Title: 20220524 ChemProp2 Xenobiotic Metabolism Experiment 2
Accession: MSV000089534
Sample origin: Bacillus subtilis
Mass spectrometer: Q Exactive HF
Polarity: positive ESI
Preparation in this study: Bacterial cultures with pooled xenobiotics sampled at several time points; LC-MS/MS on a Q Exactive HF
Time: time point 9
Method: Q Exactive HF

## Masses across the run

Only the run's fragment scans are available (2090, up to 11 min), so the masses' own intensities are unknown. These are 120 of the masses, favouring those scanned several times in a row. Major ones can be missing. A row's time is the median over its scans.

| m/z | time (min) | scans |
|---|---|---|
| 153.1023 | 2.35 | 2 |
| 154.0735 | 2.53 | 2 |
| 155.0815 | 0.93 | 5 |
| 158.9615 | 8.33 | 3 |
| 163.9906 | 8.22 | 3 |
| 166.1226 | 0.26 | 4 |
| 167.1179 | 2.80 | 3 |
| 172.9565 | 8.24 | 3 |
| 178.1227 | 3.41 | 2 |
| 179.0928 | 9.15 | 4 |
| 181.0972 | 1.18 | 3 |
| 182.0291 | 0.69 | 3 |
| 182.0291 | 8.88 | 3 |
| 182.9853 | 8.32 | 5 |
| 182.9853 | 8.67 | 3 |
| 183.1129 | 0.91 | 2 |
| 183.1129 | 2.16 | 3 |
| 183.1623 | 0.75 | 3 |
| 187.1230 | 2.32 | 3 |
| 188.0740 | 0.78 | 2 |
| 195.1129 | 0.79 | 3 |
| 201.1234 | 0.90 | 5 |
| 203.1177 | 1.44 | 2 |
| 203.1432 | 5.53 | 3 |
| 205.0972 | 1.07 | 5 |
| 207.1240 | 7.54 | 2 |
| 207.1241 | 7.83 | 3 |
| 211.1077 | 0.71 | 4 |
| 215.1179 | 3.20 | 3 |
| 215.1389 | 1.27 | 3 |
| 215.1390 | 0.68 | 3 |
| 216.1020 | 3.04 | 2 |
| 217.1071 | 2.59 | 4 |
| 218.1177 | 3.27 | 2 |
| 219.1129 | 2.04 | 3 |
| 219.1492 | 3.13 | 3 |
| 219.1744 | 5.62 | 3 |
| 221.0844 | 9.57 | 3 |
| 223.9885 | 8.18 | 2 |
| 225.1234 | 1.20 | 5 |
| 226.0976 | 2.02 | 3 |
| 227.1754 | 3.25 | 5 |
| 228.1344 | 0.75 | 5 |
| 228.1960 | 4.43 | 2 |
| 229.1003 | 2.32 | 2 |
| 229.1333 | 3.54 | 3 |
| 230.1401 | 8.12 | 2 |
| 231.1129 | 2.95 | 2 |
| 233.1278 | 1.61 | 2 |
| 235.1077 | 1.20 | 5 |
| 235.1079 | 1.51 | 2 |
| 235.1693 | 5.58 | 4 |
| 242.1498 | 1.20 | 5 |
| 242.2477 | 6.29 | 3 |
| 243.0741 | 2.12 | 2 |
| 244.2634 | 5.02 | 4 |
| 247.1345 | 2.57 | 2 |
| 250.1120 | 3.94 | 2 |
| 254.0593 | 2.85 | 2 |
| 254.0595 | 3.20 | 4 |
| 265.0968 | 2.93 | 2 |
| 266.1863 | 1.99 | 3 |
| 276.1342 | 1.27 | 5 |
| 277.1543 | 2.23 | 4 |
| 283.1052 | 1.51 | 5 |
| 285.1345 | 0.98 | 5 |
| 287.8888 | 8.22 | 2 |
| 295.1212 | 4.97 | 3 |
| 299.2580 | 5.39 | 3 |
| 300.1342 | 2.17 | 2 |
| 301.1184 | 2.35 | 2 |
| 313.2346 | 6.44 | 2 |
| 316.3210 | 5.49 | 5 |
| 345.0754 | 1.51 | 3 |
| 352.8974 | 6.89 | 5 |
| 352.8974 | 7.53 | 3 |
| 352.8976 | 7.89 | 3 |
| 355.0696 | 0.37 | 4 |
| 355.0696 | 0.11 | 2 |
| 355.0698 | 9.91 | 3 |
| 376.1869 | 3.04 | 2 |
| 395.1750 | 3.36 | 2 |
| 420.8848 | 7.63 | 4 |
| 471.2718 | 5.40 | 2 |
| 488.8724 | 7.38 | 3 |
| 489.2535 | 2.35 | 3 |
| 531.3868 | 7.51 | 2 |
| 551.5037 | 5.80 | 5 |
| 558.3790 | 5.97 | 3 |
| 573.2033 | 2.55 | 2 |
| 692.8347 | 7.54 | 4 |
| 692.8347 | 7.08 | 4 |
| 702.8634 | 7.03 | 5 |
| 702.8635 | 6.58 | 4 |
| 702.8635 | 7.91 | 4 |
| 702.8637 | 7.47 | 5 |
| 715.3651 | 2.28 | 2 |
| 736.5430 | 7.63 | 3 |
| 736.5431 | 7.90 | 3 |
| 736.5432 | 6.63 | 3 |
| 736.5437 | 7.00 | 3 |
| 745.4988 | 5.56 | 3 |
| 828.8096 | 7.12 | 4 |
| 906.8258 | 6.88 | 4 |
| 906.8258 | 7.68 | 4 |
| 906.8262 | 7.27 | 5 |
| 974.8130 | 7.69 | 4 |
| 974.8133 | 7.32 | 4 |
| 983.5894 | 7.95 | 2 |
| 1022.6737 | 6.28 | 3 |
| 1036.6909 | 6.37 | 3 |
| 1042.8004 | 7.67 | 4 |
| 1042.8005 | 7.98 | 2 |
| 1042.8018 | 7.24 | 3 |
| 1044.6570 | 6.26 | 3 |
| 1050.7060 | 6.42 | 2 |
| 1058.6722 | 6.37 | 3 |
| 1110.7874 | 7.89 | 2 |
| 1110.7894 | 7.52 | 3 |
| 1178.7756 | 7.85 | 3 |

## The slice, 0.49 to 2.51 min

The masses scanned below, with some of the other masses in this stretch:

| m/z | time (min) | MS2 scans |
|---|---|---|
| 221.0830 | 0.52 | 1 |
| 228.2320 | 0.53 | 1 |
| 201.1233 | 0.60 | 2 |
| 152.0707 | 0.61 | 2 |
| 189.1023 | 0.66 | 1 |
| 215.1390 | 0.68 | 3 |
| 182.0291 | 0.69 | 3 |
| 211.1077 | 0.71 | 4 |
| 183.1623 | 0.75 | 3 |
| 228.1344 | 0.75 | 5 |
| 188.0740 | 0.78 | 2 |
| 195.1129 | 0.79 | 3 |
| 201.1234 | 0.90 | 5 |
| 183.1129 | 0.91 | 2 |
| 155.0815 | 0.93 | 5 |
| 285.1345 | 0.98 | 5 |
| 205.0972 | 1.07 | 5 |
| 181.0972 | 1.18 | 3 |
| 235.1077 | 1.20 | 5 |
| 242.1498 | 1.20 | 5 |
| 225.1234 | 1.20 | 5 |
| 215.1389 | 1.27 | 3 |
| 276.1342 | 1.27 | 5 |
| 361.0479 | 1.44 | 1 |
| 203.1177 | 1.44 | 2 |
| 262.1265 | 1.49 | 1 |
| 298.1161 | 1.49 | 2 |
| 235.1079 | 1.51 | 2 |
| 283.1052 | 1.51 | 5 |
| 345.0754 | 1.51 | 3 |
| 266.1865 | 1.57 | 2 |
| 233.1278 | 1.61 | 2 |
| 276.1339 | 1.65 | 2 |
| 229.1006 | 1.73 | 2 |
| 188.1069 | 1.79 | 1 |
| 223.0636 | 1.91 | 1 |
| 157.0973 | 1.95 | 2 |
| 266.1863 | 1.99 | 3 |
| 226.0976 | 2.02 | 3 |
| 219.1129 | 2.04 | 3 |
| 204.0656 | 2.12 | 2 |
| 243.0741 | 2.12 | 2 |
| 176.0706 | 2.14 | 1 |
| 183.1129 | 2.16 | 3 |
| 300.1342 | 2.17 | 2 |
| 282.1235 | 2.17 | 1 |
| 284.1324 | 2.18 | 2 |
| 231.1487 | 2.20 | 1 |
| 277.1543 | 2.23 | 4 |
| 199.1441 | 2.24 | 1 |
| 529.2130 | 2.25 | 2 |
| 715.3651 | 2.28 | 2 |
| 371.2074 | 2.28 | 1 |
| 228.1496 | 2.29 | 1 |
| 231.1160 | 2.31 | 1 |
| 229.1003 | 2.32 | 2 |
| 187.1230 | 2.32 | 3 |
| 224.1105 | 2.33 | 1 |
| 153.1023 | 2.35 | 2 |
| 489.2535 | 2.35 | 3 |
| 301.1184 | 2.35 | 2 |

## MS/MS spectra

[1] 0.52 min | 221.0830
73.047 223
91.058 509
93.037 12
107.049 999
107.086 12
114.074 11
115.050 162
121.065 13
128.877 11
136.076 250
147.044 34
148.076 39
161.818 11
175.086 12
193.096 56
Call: Low-mass fragments fit 107.049 C7H7O+.

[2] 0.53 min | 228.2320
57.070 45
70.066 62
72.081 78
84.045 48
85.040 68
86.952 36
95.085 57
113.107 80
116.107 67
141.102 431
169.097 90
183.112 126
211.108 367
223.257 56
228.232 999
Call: Best ion formula, uncertain: C14H30NO+. The call may need more than this one scan.

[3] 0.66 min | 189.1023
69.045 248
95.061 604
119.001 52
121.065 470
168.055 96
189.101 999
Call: Ion C11H13N2O+, likely [M+H]+ of C11H12N2O; structure open. Confidence 0.73.
Peaks:
  m/z 69.045 C3H5N2+
  m/z 95.061 C5H7N2+ loss of C6H6O
  m/z 121.065 C8H9O+ loss of C3H4N2
  m/z 189.101 precursor

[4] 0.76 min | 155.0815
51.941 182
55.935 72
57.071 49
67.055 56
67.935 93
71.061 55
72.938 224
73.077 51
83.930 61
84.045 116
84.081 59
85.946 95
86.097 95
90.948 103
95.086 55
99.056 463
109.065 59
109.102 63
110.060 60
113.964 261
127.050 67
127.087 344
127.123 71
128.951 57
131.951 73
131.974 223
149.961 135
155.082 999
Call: Best ion formula, uncertain: C7H11N2O2+.

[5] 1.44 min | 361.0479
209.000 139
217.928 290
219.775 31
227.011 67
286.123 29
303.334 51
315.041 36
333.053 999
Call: Candidate ion formulas, none certain: C18H14ClO6+ 0.25. Mass differences fit CO to 333.053.

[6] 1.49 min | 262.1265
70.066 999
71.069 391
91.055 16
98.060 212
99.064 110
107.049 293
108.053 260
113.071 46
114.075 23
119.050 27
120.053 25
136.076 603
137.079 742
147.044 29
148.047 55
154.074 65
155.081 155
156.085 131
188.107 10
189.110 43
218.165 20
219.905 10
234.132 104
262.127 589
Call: cyclo(tyrosyl-prolyl), O=C1NC(Cc2ccc(O)cc2)C(=O)N2CCCC12 or a close isomer (C14H16N2O3, [M+H]+). What was isolated is the M+1 isotope of that ion. Confidence 0.93.

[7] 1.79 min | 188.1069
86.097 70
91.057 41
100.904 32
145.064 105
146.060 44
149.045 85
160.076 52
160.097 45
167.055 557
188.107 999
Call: Likely siloxane background ion. Confidence 0.95.

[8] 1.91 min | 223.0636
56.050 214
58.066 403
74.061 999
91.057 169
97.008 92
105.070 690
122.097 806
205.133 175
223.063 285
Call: Low-mass fragments fit 122.097 C8H12N+, 105.070 C8H9+.

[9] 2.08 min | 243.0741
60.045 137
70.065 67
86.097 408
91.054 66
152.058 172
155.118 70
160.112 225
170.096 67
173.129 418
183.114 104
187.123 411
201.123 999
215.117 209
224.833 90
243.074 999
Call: Low-mass fragments fit 91.054 C7H7+, 86.097 C5H12N+, 70.065 C4H8N+, 60.045 C2H6NO+. Possible markers: 86.097 (leucine or isoleucine immonium).

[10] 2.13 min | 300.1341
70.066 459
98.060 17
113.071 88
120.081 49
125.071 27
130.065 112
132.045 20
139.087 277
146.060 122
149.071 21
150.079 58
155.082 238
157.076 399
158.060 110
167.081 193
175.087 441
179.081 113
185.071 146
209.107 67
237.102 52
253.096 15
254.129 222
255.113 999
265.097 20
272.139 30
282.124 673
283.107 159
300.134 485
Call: [M+H]+ of C16H17N3O3; a weak lead is O=C1C2CC3(O)c4ccccc4NC3N2C(=O)C2CCCN12 or something close to it. Confidence 0.51.
Peaks:
  m/z 70.066 C4H8N+
  m/z 113.071 C5H9N2O+
  m/z 120.081 C8H10N+
  m/z 130.065 C9H8N+
  m/z 139.087 C7H11N2O+
  m/z 146.060 C9H8NO+
  m/z 155.082 C7H11N2O2+
  m/z 157.076 C10H9N2+
  m/z 158.060 C10H8NO+
  m/z 167.081 C8H11N2O2+
  m/z 175.087 C10H11N2O+
  m/z 179.081 C9H11N2O2+
  m/z 185.071 C11H9N2O+
  m/z 209.107 C14H13N2+ loss of C2H5NO3
  m/z 237.102 C15H13N2O+ loss of CH5NO2
  m/z 254.129 C15H16N3O+ loss of CH2O2
  m/z 255.113 C15H15N2O2+ loss of CH3NO
  m/z 282.124 C16H16N3O2+ loss of H2O
  m/z 283.107 C16H15N2O3+ loss of NH3
  m/z 300.134 precursor

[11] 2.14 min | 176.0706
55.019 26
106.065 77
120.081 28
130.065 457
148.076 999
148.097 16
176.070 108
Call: Ion formula C10H10NO2+; adduct and structure open. This scan alone may not settle the call. Confidence 0.98.
Chance of each structure for C10H11NO3 [M+H-H2O]+:
  4-(2-aminophenyl)-4-oxobutanoic acid, Nc1ccccc1C(=O)CCC(=O)O 0.28
  4-Anilino-4-oxobutanoic acid, O=C(O)CCC(=O)Nc1ccccc1 0.04
  other 0.68
Peaks:
  m/z 106.065 C7H8N+ loss of C3H2O2
  m/z 130.065 C9H8N+ loss of CH2O2
  m/z 148.076 C9H10NO+ loss of CO
  m/z 176.070 precursor

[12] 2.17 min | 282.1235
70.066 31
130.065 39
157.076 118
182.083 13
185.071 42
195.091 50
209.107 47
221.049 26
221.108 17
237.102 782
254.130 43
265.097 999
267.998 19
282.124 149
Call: Appears at about the same time as scan 10, and together they fit one molecule, C16H17N3O3, as [M+H]+ there and [M+H-H2O]+ here. The ion is then C16H16N3O2+.
Peaks:
  m/z 157.076 C10H9N2+
  m/z 185.071 C11H9N2O+ loss of C5H7NO
  m/z 195.091 C13H11N2+ loss of C3H5NO2
  m/z 209.107 C14H13N2+ loss of C2H3NO2
  m/z 237.102 C15H13N2O+ loss of CH3NO
  m/z 265.097 C16H13N2O2+ loss of NH3
  m/z 282.124 precursor

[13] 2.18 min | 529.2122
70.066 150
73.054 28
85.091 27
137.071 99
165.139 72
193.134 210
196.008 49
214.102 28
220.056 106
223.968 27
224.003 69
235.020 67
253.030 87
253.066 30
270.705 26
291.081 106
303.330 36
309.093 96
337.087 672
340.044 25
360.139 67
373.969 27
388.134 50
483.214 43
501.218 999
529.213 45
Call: Mass differences fit CO to 501.218. Low-mass fragments fit 165.139 C10H17N2+, 137.071 C7H9N2O+.

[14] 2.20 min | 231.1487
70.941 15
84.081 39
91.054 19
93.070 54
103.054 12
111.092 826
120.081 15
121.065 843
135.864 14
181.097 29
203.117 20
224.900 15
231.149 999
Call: Ion formula C14H19N2O+; adduct and structure open. Confidence 0.99.
Chance of each structure for C14H20N2O2 [M+H-H2O]+:
  N-[2-(4-hydroxyphenyl)ethyl]piperidine-2-carboxamide, O=C(NCCc1ccc(O)cc1)C1CCCCN1 0.24
  O=C(NC1CCCc2occc21)C1CCCCN1 0.07
  other 0.69
Peaks:
  m/z 84.081 C5H10N+
  m/z 93.070 C7H9+
  m/z 111.092 C6H11N2+
  m/z 121.065 C8H9O+
  m/z 231.149 precursor

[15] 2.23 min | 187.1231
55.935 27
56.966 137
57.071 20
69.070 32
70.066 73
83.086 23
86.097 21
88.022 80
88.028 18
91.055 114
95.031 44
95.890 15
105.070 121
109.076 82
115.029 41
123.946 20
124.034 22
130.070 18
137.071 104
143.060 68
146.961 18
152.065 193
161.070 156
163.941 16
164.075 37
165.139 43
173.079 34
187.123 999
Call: Ion formula C12H15N2+; adduct and structure open. This scan alone may not settle the call.

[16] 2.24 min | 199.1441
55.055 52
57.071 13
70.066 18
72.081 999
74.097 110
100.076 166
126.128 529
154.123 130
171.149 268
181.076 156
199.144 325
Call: Ion formula C10H19N2O2+; adduct and structure open. Confidence 1.00.
Peaks:
  m/z 55.055 C4H7+
  m/z 72.081 C4H10N+
  m/z 74.097 C4H12N+
  m/z 100.076 C5H10NO+ loss of C5H9NO
  m/z 126.128 C8H16N+ loss of C2H3NO2
  m/z 154.123 C9H16NO+ loss of CH3NO
  m/z 171.149 C9H19N2O+ loss of CO
  m/z 199.144 precursor

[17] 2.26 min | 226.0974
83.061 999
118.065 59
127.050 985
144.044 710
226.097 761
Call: Ion C13H12N3O+, likely [M+H]+ of C13H11N3O; structure open. Confidence 0.97. Likely class: Indoles and derivatives.
Chance of each structure for C13H11N3O [M+H]+:
  1H-indol-3-yl-(1-methylimidazol-2-yl)methanone, Cn1ccnc1C(=O)c1c[nH]c2ccccc12 0.15
  Cc1c[nH]c(C(=O)c2c[nH]c3ccccc23)n1 (in silico) 0.03
  other 0.82
Peaks:
  m/z 83.061 C4H7N2+
  m/z 118.065 C8H8N+
  m/z 144.044 C9H6NO+ loss of C4H6N2
  m/z 226.097 precursor

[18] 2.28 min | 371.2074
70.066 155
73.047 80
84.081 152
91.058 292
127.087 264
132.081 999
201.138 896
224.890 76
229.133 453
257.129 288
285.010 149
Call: Best ion formula, uncertain: C20H27N4O3+. Another ion of the same compound would help confirm this. Confidence 0.65.
Peaks:
  m/z 70.066 C4H8N+
  m/z 84.081 C5H10N+
  m/z 127.087 C6H11N2O+
  m/z 132.081 C9H10N+
  m/z 201.138 C13H17N2+
  m/z 229.133 C14H17N2O+
  m/z 257.129 C15H17N2O2+

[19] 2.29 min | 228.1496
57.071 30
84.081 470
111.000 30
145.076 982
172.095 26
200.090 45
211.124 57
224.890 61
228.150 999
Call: Ion C14H18N3+, likely [M+H]+ of C14H17N3; structure open. Confidence 0.99.
Peaks:
  m/z 84.081 C5H10N+
  m/z 145.076 C9H9N2+ loss of C5H9N
  m/z 211.124 C14H15N2+ loss of NH3
  m/z 228.150 precursor

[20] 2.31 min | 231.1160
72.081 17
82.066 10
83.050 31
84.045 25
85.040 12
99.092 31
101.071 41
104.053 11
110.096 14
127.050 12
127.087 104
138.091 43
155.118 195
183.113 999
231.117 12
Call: Ion formula C10H19N2O2S+; adduct and structure open. Confidence 1.00.
Peaks:
  m/z 101.071 C4H9N2O+
  m/z 127.087 C6H11N2O+
  m/z 138.091 C8H12NO+ loss of C2H7NOS
  m/z 155.118 C8H15N2O+ loss of C2H4OS
  m/z 183.113 C9H15N2O2+ loss of CH4S
  m/z 231.117 precursor

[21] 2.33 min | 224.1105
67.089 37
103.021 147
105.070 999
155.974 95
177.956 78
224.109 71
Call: Ion formula C12H18NOS+; adduct and structure open. Confidence 0.94.
Peaks:
  m/z 103.021 C4H7OS+
  m/z 105.070 C8H9+
  m/z 224.109 precursor

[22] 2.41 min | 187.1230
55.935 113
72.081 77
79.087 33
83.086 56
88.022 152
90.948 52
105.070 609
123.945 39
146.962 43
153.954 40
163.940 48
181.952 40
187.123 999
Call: Ion C12H15N2+, likely [M+H]+ of C12H14N2; structure open. Confidence 0.92.
Peaks:
  m/z 72.081 C4H10N+
  m/z 83.086 C6H11+
  m/z 105.070 C8H9+ loss of C4H6N2
  m/z 187.123 precursor

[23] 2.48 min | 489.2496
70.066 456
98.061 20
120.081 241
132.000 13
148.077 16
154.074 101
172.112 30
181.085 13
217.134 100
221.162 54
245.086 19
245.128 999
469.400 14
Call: Ion formula C28H33N4O4+; adduct and structure open. Confidence 1.00.
Peaks:
  m/z 70.066 C4H8N+
  m/z 120.081 C8H10N+
  m/z 154.074 C7H10N2O2+•
  m/z 217.134 C13H17N2O+
  m/z 245.128 C14H17N2O2+

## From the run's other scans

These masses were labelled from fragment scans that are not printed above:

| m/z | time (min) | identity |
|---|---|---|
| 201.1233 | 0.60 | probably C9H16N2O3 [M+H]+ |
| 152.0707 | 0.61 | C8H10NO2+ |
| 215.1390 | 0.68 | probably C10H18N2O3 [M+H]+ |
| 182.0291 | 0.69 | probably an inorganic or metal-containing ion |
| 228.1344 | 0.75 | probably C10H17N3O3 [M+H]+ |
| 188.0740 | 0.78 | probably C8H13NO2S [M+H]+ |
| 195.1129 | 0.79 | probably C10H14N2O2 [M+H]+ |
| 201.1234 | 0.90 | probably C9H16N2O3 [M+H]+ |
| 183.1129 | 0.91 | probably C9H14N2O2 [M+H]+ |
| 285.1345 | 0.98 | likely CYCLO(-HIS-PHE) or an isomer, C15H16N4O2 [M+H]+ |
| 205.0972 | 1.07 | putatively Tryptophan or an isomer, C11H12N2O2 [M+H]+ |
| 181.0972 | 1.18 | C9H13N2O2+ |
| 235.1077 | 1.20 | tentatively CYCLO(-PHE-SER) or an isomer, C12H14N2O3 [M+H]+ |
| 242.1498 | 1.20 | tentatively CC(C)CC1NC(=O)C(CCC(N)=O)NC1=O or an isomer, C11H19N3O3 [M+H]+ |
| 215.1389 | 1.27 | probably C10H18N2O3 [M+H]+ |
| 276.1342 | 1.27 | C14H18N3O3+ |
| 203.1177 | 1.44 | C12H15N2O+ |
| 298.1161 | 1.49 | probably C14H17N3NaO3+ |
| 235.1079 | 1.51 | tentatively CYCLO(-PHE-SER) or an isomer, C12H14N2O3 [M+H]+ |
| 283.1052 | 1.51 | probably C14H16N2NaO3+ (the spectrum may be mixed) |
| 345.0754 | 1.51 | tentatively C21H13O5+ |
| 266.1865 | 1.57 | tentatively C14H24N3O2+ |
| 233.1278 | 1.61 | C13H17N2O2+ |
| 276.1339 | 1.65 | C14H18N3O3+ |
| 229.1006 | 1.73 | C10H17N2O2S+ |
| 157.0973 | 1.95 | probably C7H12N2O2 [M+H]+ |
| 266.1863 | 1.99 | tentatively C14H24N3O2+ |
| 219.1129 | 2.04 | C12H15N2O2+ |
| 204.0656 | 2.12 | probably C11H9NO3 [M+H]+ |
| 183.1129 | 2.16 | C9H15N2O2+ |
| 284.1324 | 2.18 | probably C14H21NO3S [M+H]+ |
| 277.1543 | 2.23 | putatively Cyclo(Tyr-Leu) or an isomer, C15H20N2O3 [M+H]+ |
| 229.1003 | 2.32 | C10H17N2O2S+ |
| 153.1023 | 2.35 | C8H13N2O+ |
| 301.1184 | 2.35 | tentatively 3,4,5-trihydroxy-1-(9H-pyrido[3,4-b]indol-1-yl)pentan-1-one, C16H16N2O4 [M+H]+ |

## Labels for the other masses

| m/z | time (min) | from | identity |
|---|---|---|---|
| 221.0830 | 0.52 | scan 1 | no label |
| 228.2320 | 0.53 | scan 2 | tentatively C14H30NO+ |
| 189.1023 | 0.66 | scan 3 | probably C11H12N2O [M+H]+ |
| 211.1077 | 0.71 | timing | probably [M+H-NH3]+ of the molecule that gives 228.1344 (C10H17N3O3) |
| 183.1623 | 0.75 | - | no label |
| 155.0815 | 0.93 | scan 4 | tentatively C7H11N2O2+ |
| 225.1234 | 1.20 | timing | probably [M+H-NH3]+ of the molecule that gives 242.1498 (tentatively CC(C)CC1NC(=O)C(CCC(N)=O)NC1=O or an isomer) |
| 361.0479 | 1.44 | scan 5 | no label |
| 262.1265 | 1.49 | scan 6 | perhaps an isotope peak of C14H17N2O3+ |
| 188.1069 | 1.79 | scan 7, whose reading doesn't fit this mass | no label |
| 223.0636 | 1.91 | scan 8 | no label |
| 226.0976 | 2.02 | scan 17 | probably C13H11N3O [M+H]+ |
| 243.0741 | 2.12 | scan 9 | no label |
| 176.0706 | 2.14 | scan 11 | probably C10H10NO2+ |
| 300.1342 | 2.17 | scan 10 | tentatively O=C1C2CC3(O)c4ccccc4NC3N2C(=O)C2CCCN12 or an isomer, C16H17N3O3 [M+H]+ |
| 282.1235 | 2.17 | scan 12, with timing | probably [M+H-H2O]+ of the molecule that gives 300.1342 (tentatively O=C1C2CC3(O)c4ccccc4NC3N2C(=O)C2CCCN12 or an isomer) |
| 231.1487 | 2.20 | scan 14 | C14H19N2O+ |
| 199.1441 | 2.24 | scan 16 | C10H19N2O2+ |
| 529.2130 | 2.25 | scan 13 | no label |
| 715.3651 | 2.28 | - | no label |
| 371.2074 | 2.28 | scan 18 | tentatively C20H27N4O3+ |
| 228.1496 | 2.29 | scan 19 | probably C14H17N3 [M+H]+ |
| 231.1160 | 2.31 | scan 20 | C10H19N2O2S+ |
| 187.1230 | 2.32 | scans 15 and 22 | probably C12H14N2 [M+H]+ |
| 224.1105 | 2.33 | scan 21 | C12H18NOS+ |
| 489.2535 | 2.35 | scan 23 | C28H33N4O4+ |

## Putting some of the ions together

- At 0.75 min, 2 masses probably come from one molecule, C10H17N3O3: 228.1344 [M+H]+ and 211.1077 [M+H-NH3]+.
- At 1.20 min, 2 masses probably come from one molecule, tentatively CC(C)CC1NC(=O)C(CCC(N)=O)NC1=O or an isomer (C11H19N3O3): 242.1498 [M+H]+ and 225.1234 [M+H-NH3]+.
- At 2.17 min, 2 masses probably come from one molecule, tentatively O=C1C2CC3(O)c4ccccc4NC3N2C(=O)C2CCCN12 or an isomer (C16H17N3O3): 300.1342 [M+H]+ and 282.1235 [M+H-H2O]+.